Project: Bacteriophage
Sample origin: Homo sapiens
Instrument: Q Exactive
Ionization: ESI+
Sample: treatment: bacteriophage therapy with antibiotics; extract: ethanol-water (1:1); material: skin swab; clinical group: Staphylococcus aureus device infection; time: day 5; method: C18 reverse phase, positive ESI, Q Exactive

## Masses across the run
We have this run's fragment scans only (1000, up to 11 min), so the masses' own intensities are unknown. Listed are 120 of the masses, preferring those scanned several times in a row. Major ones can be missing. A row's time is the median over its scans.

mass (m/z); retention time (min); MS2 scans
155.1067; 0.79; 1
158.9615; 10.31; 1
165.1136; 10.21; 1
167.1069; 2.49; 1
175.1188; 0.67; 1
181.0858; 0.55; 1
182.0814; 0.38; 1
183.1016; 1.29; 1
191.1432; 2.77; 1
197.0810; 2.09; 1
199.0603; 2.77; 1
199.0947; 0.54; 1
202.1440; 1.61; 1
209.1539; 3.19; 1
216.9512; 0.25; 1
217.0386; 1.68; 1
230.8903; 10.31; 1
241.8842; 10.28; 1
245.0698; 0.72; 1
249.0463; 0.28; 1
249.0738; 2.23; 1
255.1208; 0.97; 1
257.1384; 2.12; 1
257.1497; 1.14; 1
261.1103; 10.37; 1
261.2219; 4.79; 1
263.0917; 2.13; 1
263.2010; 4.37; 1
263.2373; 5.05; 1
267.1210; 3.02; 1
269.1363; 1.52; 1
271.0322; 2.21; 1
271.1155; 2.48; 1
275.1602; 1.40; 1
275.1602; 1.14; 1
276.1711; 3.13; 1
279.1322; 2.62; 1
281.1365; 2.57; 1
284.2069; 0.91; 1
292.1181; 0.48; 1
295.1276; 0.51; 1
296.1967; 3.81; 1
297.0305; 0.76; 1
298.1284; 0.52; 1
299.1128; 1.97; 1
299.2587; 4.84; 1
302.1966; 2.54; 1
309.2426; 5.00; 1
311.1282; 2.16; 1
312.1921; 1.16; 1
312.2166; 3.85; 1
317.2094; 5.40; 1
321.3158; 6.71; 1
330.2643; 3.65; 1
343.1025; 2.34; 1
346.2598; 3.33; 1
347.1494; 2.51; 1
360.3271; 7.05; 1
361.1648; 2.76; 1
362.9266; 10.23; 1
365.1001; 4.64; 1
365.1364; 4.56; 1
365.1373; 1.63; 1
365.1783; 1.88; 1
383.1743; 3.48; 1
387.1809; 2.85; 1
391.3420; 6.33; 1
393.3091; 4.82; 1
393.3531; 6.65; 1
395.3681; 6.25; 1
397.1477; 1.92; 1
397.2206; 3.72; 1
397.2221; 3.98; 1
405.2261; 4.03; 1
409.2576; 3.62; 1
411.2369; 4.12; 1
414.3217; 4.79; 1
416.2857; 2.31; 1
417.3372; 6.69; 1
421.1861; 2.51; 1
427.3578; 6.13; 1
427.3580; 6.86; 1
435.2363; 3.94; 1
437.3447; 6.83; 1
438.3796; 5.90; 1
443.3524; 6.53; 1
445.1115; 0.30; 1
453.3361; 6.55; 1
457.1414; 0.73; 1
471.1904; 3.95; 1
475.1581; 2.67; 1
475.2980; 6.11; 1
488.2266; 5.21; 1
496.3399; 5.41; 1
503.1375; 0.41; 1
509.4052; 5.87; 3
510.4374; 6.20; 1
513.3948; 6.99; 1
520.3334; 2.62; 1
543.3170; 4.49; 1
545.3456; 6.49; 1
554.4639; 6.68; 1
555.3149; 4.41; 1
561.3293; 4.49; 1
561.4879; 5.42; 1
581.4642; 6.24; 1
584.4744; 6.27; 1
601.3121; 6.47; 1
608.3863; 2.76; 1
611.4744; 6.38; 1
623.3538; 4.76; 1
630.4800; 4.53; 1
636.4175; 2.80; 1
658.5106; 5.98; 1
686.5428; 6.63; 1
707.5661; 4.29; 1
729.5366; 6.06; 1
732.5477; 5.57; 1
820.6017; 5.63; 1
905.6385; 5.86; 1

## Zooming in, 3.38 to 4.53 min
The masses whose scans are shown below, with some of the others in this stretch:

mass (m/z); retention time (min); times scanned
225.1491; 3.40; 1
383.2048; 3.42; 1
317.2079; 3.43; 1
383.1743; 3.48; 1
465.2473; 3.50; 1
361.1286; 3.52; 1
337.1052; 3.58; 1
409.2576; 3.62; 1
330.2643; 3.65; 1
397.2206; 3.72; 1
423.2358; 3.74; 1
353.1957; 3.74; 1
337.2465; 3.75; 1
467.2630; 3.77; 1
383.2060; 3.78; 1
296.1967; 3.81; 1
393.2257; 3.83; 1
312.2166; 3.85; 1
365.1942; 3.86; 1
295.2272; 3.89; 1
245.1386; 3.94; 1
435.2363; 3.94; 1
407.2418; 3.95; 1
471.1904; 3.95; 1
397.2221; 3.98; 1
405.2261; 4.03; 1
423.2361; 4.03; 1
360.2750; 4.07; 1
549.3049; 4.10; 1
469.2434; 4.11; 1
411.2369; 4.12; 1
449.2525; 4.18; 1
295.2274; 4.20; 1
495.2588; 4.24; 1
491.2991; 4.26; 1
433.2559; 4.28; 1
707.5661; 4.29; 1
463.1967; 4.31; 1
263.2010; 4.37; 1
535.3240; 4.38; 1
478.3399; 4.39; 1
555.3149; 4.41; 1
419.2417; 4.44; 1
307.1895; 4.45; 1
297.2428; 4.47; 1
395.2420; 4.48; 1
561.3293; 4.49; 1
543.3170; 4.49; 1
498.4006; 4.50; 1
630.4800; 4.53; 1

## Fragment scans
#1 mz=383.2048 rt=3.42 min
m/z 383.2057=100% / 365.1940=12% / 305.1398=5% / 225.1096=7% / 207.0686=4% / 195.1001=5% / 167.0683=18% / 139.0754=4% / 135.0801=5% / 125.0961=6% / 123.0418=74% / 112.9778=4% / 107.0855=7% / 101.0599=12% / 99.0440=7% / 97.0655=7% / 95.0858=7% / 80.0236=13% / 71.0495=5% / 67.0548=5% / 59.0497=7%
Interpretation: Tentative composition C18H32NaO7+. Another ion of the same compound would help confirm this. (p = 0.82).
Peaks:
  383.2057 precursor
  365.1940 C18H30NaO6+ (H2O lost)
  225.1096 C10H18NaO4+ (C8H14O3 lost)
  195.1001 C9H16NaO3+ (C9H16O4 lost)
  167.0683 C7H12NaO3+
  139.0754 C8H11O2+
  135.0801 C9H11O+
  125.0961 C8H13O+
  123.0418 C5H8NaO2+
  107.0855 C8H11+
  101.0599 C5H9O2+
  99.0440 C5H7O2+
  97.0655 C6H9O+
  95.0858 C7H11+
  71.0495 C4H7O+
  67.0548 C5H7+
  59.0497 C3H7O+

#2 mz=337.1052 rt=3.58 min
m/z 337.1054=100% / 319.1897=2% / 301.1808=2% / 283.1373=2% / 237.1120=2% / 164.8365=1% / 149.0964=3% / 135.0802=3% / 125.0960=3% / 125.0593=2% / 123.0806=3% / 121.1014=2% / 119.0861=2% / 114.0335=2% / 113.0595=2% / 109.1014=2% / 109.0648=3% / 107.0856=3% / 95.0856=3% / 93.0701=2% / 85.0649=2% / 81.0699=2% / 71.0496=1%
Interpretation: Tentative composition C18H18NaO5+. Another ion of the same compound would help confirm this. (p = 0.81).
Peaks:
  337.1054 precursor
  149.0964 C10H13O+ (C8H5NaO4 lost)
  135.0802 C9H11O+
  125.0960 C8H13O+
  125.0593 C7H9O2+
  123.0806 C8H11O+
  121.1014 C9H13+
  119.0861 C9H11+
  113.0595 C6H9O2+
  109.1014 C8H13+
  109.0648 C7H9O+
  107.0856 C8H11+
  95.0856 C7H11+
  93.0701 C7H9+
  85.0649 C5H9O+
  81.0699 C6H9+
  71.0496 C4H7O+

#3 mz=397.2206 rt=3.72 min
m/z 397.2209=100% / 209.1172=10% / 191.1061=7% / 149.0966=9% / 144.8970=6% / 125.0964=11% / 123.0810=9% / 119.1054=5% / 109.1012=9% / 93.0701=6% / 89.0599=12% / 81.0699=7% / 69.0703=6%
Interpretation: Tentative composition C19H34NaO7+. Another ion of the same compound would help confirm this. (p = 0.65).
Peaks:
  397.2209 precursor
  209.1172 C12H17O3+
  191.1061 C12H15O2+
  149.0966 C10H13O+
  125.0964 C8H13O+
  123.0810 C8H11O+
  109.1012 C8H13+
  93.0701 C7H9+
  89.0599 C4H9O2+
  81.0699 C6H9+
  69.0703 C5H9+

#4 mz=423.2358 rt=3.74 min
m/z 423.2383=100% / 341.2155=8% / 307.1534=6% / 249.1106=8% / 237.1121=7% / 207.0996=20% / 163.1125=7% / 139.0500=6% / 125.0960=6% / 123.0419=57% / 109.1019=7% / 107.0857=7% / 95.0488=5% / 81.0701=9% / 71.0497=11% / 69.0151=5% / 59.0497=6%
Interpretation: Tentative composition C21H36NaO7+. A better scan would help confirm this. (p = 0.79).
Peaks:
  423.2383 precursor
  307.1534 C15H24NaO5+ (C6H12O2 lost)
  249.1106 C12H18NaO4+ (C9H18O3 lost)
  237.1121 C13H17O4+
  207.0996 C10H16NaO3+
  163.1125 C11H15O+
  125.0960 C8H13O+
  123.0419 C5H8NaO2+
  109.1019 C8H13+
  107.0857 C8H11+
  95.0488 C6H7O+
  81.0701 C6H9+
  71.0497 C4H7O+
  59.0497 C3H7O+

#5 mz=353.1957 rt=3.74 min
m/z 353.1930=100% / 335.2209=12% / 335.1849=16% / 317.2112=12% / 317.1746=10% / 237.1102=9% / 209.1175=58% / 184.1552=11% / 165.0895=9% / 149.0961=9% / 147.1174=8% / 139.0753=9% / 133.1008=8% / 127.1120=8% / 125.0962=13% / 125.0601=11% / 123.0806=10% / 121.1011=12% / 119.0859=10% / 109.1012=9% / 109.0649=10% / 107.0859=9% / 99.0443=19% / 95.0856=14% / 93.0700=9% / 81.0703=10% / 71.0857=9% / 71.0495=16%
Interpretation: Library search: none. Candidate ion formulas, none certain: C19H29O6+, score 0.87. The first would be C19H28O6 as [M+H]+. If C19H29O6+: assigned ions: 335.1849 C19H27O5+, 317.1746 C19H25O4+, 209.1175 C12H17O3+, 149.0961 C10H13O+, 147.1174 C11H15+, 139.0753 C8H11O2+, 133.1008 C10H13+, 127.1120 C8H15O+, 125.0962 C8H13O+, 125.0601 C7H9O2+, 123.0806 C8H11O+, 121.1011 C9H13+, 119.0859 C9H11+, 109.1012 C8H13+, 109.0649 C7H9O+, 107.0859 C8H11+, 99.0443 C5H7O2+, 95.0856 C7H11+, 93.0700 C7H9+, 81.0703 C6H9+, 71.0857 C5H11+, 71.0495 C4H7O+. Mass differences fit H2O to 335.1849, 2 H2O to 317.1746.

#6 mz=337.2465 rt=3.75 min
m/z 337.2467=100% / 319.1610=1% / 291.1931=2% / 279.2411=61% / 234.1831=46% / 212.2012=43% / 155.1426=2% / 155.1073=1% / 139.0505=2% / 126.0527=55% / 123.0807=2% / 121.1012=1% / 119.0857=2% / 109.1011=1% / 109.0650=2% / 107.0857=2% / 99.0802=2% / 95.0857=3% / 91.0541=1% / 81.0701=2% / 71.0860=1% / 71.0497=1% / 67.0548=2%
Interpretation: Likely 2-[3-(decanoylamino)propyl-dimethylazaniumyl]acetate, CCCCCCCCCC(=O)NCCC[N+](C)(C)CC(=O)[O-] (C17H34N2O3, [M+Na]+). (p = 0.71).
Peaks:
  337.2467 precursor
  279.2411 C15H32N2NaO+ (*[N+](C)(C)CCCNC(=O)CCCCCCCCC)
  234.1831 C13H25NNaO+ (C4H9NO2 lost)
  212.2012 C13H26NO+ (*CCCNC(=O)CCCCCCCCC)
  126.0527 C4H9NNaO2+
  95.0857 C7H11+
Structure candidates for C17H34N2O3 [M+Na]+, most likely first:
  2-[3-(decanoylamino)propyl-dimethylazaniumyl]acetate, CCCCCCCCCC(=O)NCCC[N+](C)(C)CC(=O)[O-] (0.71)
  none of these (0.29)

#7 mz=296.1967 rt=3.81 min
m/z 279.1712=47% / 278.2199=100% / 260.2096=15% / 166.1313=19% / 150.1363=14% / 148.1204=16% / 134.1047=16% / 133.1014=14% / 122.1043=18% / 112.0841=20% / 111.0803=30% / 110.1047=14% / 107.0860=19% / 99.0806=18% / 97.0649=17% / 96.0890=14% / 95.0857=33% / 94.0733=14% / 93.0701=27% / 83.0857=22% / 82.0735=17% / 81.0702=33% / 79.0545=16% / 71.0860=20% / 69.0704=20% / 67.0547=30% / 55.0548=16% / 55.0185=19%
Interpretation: Tentative composition C15H26N3O3+. A better scan would help confirm this. (p = 0.89).
Peaks:
  279.1712 C15H23N2O3+ (NH3 lost)
  133.1014 C10H13+ (C5H13N3O3 lost)
  111.0803 C7H11O+ (C8H15N3O2 lost)
  107.0860 C8H11+ (C7H15N3O3 lost)
  99.0806 C6H11O+ (C9H15N3O2 lost)
  97.0649 C6H9O+ (C9H17N3O2 lost)
  95.0857 C7H11+
  93.0701 C7H9+
  83.0857 C6H11+
  81.0702 C6H9+
  79.0545 C6H7+
  71.0860 C5H11+
  69.0704 C5H9+
  67.0547 C5H7+
  55.0548 C4H7+
  55.0185 C3H3O+

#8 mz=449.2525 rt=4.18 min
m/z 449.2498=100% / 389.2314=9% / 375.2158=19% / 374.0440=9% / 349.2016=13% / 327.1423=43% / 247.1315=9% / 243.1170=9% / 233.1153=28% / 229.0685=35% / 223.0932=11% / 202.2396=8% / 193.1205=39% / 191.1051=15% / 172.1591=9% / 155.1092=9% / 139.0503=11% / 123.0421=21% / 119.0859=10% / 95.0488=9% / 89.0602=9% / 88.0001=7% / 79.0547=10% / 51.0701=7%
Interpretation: Tentative composition C23H38NaO7+. A better scan would help confirm this. (p = 0.69).
Peaks:
  449.2498 precursor
  389.2314 C21H34NaO5+ (C2H4O2 lost)
  375.2158 C20H32NaO5+ (C3H6O2 lost)
  349.2016 C20H29O5+
  327.1423 C14H24NaO7+ (C9H14 lost)
  247.1315 C13H20NaO3+
  243.1170 C19H15+
  233.1153 C12H18NaO3+
  229.0685 C8H14NaO6+
  193.1205 C10H18NaO2+
  191.1051 C10H16NaO2+
  123.0421 C5H8NaO2+
  119.0859 C9H11+
  95.0488 C6H7O+
  89.0602 C4H9O2+
  79.0547 C6H7+

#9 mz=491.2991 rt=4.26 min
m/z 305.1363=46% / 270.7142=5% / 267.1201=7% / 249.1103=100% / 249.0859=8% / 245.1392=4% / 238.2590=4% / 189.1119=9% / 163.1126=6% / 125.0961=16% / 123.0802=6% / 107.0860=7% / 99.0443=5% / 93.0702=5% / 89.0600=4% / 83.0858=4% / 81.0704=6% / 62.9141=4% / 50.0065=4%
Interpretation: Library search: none. Candidate ion formulas, none certain: C26H44NaO7+, score 0.45. Fragments with one fitting formula: 163.1126 C11H15O+, 125.0961 C8H13O+, 107.0860 C8H11+, 99.0443 C5H7O2+, 93.0702 C7H9+, 81.0704 C6H9+.

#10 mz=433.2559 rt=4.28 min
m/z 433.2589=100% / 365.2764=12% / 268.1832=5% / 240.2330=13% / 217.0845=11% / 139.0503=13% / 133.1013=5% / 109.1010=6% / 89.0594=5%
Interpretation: Tentative composition C23H38NaO6+. A better scan would help confirm this.

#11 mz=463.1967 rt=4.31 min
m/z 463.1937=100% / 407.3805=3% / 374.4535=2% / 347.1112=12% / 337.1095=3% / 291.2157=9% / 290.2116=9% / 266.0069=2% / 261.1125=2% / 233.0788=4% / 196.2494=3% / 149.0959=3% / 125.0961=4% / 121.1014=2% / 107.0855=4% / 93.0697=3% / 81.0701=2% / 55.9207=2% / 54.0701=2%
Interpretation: Tentative composition C22H32NaO9+. A better scan would help confirm this. (p = 0.59).
Peaks:
  463.1937 precursor
  347.1112 C16H20NaO7+ (C6H12O2 lost)
  261.1125 C15H17O4+
  233.0788 C11H14NaO4+
  149.0959 C10H13O+
  125.0961 C8H13O+
  121.1014 C9H13+
  107.0855 C8H11+
  93.0697 C7H9+
  81.0701 C6H9+

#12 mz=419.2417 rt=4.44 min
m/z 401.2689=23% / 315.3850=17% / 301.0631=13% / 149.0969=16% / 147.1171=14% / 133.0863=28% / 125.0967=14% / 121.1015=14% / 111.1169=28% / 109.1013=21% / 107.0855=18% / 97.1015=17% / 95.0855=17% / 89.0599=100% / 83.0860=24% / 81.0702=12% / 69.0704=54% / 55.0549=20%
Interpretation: Tentative composition C22H36NaO6+. A better scan would help confirm this. (p = 0.63).
Peaks:
  149.0969 C10H13O+
  147.1171 C11H15+
  125.0967 C8H13O+
  121.1015 C9H13+
  111.1169 C8H15+
  109.1013 C8H13+
  107.0855 C8H11+
  97.1015 C7H13+
  95.0855 C7H11+
  83.0860 C6H11+
  81.0702 C6H9+
  69.0704 C5H9+
  55.0549 C4H7+

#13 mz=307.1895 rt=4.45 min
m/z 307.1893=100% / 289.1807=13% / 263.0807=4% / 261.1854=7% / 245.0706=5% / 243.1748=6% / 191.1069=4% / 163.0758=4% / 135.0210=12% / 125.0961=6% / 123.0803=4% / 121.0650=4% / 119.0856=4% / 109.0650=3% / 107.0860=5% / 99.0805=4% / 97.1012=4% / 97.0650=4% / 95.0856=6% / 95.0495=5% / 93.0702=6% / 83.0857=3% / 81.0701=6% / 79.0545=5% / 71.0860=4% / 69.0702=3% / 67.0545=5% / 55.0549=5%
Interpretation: Tentative composition C18H27O4+. A better scan would help confirm this. (p = 0.66).
Peaks:
  307.1893 precursor
  289.1807 C18H25O3+ (H2O lost)
  261.1854 C17H25O2+ (CH2O2 lost)
  243.1748 C17H23O+ (CH2O2 + H2O lost)
  191.1069 C12H15O2+ (C6H12O2 lost)
  163.0758 C10H11O2+ (C8H16O2 lost)
  125.0961 C8H13O+ (C10H14O3 lost)
  123.0803 C8H11O+ (C10H16O3 lost)
  121.0650 C8H9O+ (C10H18O3 lost)
  119.0856 C9H11+ (C9H16O4 lost)
  109.0650 C7H9O+ (C11H18O3 lost)
  107.0860 C8H11+
  99.0805 C6H11O+
  97.1012 C7H13+
  97.0650 C6H9O+
  95.0856 C7H11+
  95.0495 C6H7O+
  93.0702 C7H9+
  83.0857 C6H11+
  81.0701 C6H9+
  79.0545 C6H7+
  71.0860 C5H11+
  69.0702 C5H9+
  67.0545 C5H7+
  55.0549 C4H7+

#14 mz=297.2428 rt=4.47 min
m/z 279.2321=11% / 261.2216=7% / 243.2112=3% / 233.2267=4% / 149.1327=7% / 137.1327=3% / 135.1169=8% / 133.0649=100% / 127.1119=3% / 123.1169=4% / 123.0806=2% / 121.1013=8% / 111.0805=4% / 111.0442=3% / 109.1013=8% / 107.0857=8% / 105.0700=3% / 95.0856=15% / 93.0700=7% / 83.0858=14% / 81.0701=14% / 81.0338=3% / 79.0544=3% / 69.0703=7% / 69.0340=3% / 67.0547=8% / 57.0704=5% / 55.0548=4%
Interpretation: Ion formula C18H33O3+; adduct and structure open. A better scan would help confirm this. (p = 0.94).
Peaks:
  279.2321 C18H31O2+ (H2O lost)
  261.2216 C18H29O+ (2 H2O lost)
  233.2267 C17H29+ (CH2O2 + H2O lost)
  149.1327 C11H17+ (C7H16O3 lost)
  135.1169 C10H15+ (C8H18O3 lost)
  133.0649 C9H9O+
  121.1013 C9H13+ (C9H20O3 lost)
  111.0805 C7H11O+ (C11H22O2 lost)
  109.1013 C8H13+ (C10H20O3 lost)
  107.0857 C8H11+ (C10H22O3 lost)
  95.0856 C7H11+
  93.0700 C7H9+
  83.0858 C6H11+
  81.0701 C6H9+
  69.0703 C5H9+
  67.0547 C5H7+
  57.0704 C4H9+

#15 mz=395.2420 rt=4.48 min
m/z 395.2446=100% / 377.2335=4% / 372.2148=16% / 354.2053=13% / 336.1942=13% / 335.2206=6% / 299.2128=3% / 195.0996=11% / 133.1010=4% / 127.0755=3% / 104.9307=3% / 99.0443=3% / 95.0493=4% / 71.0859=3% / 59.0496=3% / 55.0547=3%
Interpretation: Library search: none. No confident formula. Mass differences fit C2H4O2 to 335.2206. Fragments with one fitting formula: 133.1010 C10H13+, 127.0755 C7H11O2+, 99.0443 C5H7O2+, 95.0493 C6H7O+, 71.0859 C5H11+, 59.0496 C3H7O+, 55.0547 C4H7+.

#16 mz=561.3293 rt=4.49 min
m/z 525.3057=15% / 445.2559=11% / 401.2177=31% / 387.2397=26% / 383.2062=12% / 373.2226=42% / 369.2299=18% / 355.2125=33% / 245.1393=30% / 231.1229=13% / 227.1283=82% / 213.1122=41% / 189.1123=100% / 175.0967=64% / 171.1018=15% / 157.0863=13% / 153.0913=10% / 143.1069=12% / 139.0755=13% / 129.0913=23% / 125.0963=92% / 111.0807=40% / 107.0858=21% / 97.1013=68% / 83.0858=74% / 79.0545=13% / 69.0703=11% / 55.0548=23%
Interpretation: Tentative composition C28H49O11+.
Peaks:
  525.3057 C28H45O9+ (2 H2O lost)
  401.2177 C20H33O8+ (C8H16O3 lost)
  387.2397 C20H35O7+ (C8H14O4 lost)
  383.2062 C20H31O7+ (C8H18O4 lost)
  373.2226 C19H33O7+ (C9H16O4 lost)
  355.2125 C19H31O6+
  245.1393 C12H21O5+
  231.1229 C11H19O5+
  227.1283 C12H19O4+
  213.1122 C11H17O4+
  189.1123 C9H17O4+
  175.0967 C8H15O4+
  171.1018 C9H15O3+
  157.0863 C8H13O3+
  153.0913 C9H13O2+
  143.1069 C8H15O2+
  139.0755 C8H11O2+
  129.0913 C7H13O2+
  125.0963 C8H13O+
  111.0807 C7H11O+
  107.0858 C8H11+
  97.1013 C7H13+
  83.0858 C6H11+
  79.0545 C6H7+
  69.0703 C5H9+
  55.0548 C4H7+

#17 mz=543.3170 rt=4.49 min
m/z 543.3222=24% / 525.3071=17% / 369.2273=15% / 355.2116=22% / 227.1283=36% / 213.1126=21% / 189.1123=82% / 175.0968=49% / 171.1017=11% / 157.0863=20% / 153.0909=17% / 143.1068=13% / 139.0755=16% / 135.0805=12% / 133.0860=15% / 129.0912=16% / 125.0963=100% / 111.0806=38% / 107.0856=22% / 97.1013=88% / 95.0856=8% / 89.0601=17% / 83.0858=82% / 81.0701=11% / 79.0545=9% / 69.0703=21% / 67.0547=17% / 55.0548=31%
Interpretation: Tentative composition C28H47O10+. A better scan would help confirm this. (p = 0.86).
Peaks:
  543.3222 precursor
  525.3071 C28H45O9+ (H2O lost)
  369.2273 C20H33O6+ (C8H14O4 lost)
  355.2116 C19H31O6+ (C9H16O4 lost)
  227.1283 C12H19O4+
  213.1126 C11H17O4+
  189.1123 C9H17O4+
  175.0968 C8H15O4+
  171.1017 C9H15O3+
  157.0863 C8H13O3+
  153.0909 C9H13O2+
  143.1068 C8H15O2+
  139.0755 C8H11O2+
  135.0805 C9H11O+
  133.0860 C6H13O3+
  129.0912 C7H13O2+
  125.0963 C8H13O+
  111.0806 C7H11O+
  107.0856 C8H11+
  97.1013 C7H13+
  95.0856 C7H11+
  89.0601 C4H9O2+
  83.0858 C6H11+
  81.0701 C6H9+
  79.0545 C6H7+
  69.0703 C5H9+
  67.0547 C5H7+
  55.0548 C4H7+

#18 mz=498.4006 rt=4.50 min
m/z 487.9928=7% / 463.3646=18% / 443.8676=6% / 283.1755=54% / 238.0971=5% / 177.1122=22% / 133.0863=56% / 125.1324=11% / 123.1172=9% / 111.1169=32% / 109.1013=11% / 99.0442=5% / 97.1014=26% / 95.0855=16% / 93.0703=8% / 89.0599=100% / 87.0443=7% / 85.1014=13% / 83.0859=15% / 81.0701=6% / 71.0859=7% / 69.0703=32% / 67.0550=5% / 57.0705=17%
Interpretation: Ion C25H56NO8+, likely [M+NH4]+ of C25H52O8; structure open. (p = 0.87).
Peaks:
  463.3646 C25H51O7+ (H2O + NH3 lost)
  283.1755 C12H27O7+
  177.1122 C8H17O4+
  133.0863 C6H13O3+
  125.1324 C9H17+
  123.1172 C9H15+
  111.1169 C8H15+
  109.1013 C8H13+
  99.0442 C5H7O2+
  97.1014 C7H13+
  95.0855 C7H11+
  93.0703 C7H9+
  89.0599 C4H9O2+
  87.0443 C4H7O2+
  85.1014 C6H13+
  83.0859 C6H11+
  81.0701 C6H9+
  71.0859 C5H11+
  69.0703 C5H9+
  67.0550 C5H7+
  57.0705 C4H9+
Structure candidates for C25H52O8 [M+NH4]+, most likely first:
  CCCCCCCCCCCC(O)COCCOCCOCCOCCOCCOCCO (in silico) (0.10)
  CCCCCCCCCCCOCCOCCOCCOCCOCCOCCOCCO (0.04)
  none of these (0.86)

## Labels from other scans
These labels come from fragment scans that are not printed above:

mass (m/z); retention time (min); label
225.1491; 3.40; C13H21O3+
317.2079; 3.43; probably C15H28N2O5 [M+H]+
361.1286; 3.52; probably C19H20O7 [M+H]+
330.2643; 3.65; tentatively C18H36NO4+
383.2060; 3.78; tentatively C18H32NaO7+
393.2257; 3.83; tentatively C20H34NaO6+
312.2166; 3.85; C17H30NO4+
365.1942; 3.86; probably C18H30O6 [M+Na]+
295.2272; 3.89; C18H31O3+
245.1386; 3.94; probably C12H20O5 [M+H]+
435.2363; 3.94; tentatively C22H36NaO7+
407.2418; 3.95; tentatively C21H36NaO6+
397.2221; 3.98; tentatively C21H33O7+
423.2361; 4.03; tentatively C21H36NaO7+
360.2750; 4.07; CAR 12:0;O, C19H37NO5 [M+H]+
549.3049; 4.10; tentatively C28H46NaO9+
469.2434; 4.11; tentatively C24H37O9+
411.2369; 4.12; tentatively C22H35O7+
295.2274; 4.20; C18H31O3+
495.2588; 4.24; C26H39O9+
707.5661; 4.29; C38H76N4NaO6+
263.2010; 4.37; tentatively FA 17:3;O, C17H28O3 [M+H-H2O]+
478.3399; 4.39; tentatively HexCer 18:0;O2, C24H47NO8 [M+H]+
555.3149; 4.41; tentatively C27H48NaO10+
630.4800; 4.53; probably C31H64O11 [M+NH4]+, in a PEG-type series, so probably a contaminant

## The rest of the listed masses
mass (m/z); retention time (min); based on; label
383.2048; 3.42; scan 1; tentatively C18H32NaO7+
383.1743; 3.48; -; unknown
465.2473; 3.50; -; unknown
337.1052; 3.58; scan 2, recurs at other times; tentatively C18H18NaO5+ (perhaps background, or a peak's tail)
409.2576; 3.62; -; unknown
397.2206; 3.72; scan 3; tentatively C19H34NaO7+
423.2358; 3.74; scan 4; tentatively C21H36NaO7+
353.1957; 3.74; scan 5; unknown
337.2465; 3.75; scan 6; likely 2-[3-(decanoylamino)propyl-dimethylazaniumyl]acetate, C17H34N2O3 [M+Na]+, usually a lab contaminant
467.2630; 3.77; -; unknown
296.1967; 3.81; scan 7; tentatively C15H26N3O3+
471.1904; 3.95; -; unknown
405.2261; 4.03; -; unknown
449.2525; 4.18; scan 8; tentatively C23H38NaO7+
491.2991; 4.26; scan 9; unknown
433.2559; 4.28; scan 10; tentatively C23H38NaO6+
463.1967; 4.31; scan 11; tentatively C22H32NaO9+
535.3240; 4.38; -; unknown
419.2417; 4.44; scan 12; tentatively C22H36NaO6+
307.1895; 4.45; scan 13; tentatively C18H27O4+
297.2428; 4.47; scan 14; probably C18H33O3+
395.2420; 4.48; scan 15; unknown
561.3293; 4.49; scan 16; tentatively C28H49O11+
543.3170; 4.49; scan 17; tentatively C28H47O10+
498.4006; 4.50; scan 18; probably C25H52O8 [M+NH4]+, in a PEG-type series, so probably a contaminant